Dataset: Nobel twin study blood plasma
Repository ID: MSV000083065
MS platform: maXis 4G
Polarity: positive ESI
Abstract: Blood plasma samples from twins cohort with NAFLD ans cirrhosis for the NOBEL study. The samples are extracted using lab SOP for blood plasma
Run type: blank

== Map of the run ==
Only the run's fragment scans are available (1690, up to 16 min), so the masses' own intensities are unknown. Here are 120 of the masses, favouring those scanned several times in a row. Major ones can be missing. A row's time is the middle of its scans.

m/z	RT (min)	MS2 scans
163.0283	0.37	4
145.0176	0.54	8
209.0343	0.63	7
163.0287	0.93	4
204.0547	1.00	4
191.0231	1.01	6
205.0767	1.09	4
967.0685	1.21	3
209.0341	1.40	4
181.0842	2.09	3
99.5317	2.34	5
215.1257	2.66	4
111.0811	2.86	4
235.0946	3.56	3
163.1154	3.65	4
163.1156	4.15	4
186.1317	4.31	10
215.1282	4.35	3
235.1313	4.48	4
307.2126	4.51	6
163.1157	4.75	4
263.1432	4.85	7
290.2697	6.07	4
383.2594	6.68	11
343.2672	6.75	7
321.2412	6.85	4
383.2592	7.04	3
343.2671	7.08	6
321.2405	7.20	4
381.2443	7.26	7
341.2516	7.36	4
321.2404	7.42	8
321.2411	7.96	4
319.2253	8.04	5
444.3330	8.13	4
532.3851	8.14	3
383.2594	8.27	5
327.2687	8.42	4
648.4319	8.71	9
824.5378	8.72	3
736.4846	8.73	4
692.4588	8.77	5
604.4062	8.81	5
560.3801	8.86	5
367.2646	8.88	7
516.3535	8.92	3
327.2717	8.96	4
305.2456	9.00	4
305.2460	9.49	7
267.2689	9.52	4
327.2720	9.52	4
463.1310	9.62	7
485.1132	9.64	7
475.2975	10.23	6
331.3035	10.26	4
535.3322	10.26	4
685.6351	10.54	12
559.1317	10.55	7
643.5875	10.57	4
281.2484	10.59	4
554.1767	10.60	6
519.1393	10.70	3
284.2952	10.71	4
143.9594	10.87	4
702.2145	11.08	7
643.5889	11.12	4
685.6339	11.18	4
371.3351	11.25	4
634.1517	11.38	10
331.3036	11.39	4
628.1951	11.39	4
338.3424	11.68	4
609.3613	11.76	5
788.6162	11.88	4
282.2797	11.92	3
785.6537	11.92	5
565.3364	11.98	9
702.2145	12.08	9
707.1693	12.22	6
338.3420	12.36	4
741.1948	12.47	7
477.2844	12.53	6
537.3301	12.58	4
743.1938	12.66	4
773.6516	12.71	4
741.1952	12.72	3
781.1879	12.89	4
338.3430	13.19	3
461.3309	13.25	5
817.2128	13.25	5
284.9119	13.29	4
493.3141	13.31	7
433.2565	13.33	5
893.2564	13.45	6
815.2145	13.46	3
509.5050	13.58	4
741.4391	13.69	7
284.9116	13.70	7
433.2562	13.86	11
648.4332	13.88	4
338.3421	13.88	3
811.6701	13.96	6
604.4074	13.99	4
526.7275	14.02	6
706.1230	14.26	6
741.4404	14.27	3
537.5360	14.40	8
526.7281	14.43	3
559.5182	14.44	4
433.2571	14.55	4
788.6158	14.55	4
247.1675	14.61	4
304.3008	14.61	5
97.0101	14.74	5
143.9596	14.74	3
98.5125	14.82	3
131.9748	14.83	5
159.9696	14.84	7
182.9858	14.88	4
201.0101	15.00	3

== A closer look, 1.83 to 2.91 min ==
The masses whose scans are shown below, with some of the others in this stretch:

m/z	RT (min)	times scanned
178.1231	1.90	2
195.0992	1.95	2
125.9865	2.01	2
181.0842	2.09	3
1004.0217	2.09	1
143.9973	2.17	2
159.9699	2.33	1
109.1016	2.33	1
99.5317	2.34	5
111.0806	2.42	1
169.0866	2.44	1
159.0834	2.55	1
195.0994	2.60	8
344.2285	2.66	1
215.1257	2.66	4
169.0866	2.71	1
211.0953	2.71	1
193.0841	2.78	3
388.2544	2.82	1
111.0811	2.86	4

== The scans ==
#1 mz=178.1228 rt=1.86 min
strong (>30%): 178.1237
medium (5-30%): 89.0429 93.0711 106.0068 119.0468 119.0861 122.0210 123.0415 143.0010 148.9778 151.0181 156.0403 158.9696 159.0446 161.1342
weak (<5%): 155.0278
Tentative composition C11H16NO+. This scan alone may not settle the call.

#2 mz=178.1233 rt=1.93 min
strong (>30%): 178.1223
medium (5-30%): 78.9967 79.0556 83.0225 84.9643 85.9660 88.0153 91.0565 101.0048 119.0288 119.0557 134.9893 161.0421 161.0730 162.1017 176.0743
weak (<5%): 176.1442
Tentative composition C11H16NO+. This scan alone may not settle the call.

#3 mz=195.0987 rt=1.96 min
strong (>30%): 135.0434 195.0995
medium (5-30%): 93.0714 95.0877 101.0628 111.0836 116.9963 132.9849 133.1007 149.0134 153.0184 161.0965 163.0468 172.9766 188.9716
Tentative composition C9H16NaO3+. This scan alone may not settle the call.

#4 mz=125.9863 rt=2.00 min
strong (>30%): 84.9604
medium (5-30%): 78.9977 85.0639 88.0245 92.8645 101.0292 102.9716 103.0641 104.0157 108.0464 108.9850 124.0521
Reads as inorganic or metal-containing ion. Estimated probability 0.80.

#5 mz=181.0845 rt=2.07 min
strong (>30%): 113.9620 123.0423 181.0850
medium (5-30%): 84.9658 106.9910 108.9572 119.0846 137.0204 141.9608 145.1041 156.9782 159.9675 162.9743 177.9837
Reads as inorganic or metal-containing ion. This scan alone may not settle the call. Estimated probability 0.72.

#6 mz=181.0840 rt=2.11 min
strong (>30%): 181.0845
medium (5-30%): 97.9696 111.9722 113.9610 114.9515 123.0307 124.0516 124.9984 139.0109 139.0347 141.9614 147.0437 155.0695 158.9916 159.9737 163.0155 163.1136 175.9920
Reads as inorganic or metal-containing ion. This scan alone may not settle the call. Estimated probability 0.78.

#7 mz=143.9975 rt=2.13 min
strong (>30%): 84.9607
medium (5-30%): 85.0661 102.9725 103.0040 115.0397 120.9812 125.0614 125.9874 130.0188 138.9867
Reads as inorganic or metal-containing ion. Estimated probability 0.80.

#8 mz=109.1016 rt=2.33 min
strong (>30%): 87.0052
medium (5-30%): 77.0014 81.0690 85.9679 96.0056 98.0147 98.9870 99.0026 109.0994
Tentative composition C8H13+. This scan alone may not settle the call. Some main peaks are unassigned, so the spectrum may be mixed.

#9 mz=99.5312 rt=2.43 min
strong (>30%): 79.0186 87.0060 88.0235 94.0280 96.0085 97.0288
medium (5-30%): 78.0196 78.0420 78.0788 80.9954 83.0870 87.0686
Formula: undetermined. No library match.

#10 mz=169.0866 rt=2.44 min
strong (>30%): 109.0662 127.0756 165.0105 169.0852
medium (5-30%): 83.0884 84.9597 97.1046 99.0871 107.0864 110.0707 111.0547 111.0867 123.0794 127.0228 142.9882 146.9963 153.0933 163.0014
Tentative composition C9H13O3+. Possibly formed in the source.

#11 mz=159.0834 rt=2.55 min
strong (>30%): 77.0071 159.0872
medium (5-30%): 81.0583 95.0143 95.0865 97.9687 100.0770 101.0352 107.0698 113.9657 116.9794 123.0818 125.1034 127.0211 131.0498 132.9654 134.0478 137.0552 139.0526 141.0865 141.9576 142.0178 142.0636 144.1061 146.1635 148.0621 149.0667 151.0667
Formula: undetermined. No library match.

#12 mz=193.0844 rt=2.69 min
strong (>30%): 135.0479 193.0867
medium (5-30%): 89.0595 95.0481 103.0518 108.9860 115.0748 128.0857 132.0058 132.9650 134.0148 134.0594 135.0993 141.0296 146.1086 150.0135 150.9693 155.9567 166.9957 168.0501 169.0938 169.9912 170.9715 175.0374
Fragments with one fitting formula: 89.0595 C4H9O2+. Formula: undetermined. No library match.

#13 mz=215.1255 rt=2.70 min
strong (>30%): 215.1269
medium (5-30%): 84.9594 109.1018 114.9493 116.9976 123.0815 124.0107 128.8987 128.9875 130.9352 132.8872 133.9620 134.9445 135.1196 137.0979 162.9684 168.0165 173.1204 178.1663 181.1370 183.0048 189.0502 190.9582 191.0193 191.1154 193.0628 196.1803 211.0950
Losses from the precursor: H2S to 181.1370. Formula: undetermined. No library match.

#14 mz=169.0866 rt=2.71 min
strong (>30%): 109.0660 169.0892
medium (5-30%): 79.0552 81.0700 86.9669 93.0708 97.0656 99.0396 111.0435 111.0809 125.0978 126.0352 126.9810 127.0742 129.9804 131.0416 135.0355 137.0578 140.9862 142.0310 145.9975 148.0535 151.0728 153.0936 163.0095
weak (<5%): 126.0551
Losses from the precursor: CO2 to 125.0978, C2H4O2 to 109.0660. Fragments with one fitting formula: 126.0551 C6H8NO2+, 111.0809 C7H11O+, 97.0656 C6H9O+, 81.0700 C6H9+. Formula: undetermined. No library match.

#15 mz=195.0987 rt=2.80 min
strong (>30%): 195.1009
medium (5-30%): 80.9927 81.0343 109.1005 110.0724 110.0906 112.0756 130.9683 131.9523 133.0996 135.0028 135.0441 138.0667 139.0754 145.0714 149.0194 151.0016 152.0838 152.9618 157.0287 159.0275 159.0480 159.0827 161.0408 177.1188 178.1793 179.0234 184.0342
Fragments with one fitting formula: 109.1005 C8H13+. Formula: undetermined. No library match.

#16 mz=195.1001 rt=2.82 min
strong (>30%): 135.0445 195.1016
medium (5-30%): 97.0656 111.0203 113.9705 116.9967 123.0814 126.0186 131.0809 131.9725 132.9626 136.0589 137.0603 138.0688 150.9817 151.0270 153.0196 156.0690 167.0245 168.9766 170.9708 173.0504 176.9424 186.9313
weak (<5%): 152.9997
Fragments with one fitting formula: 137.0603 C8H9O2+, 97.0656 C6H9O+. Formula: undetermined. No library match.

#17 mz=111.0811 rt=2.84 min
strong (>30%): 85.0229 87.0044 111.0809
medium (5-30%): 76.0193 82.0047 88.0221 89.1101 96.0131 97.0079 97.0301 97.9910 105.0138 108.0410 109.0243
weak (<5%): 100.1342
Tentative composition C7H11O+. Possibly formed in the source. Some main peaks are unassigned, so the spectrum may be mixed.

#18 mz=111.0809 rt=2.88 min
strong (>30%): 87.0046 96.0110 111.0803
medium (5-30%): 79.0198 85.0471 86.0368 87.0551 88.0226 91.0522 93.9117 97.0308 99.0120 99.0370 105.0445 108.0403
Formula: undetermined. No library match.

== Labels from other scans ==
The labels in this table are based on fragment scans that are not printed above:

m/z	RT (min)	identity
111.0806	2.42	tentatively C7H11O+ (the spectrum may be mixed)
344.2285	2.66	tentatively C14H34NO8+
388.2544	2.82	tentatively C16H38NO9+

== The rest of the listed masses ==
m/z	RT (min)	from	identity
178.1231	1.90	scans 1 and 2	tentatively C11H16NO+
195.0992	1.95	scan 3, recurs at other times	tentatively C9H16NaO3+ (perhaps background, or a peak's tail)
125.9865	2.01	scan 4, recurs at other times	probably an inorganic or metal-containing ion (perhaps background, or a peak's tail)
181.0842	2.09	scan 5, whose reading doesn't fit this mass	no label
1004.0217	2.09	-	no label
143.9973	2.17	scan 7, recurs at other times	probably an inorganic or metal-containing ion (perhaps background, or a peak's tail)
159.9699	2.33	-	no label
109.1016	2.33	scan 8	tentatively C8H13+ (the spectrum may be mixed)
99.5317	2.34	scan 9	no label
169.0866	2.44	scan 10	tentatively C9H13O3+
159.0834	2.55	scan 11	no label
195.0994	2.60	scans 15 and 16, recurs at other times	no label (perhaps background, or a peak's tail)
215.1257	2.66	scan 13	no label
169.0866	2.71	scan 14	no label
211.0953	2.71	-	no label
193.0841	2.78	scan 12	no label
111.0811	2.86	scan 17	tentatively C7H11O+ (the spectrum may be mixed)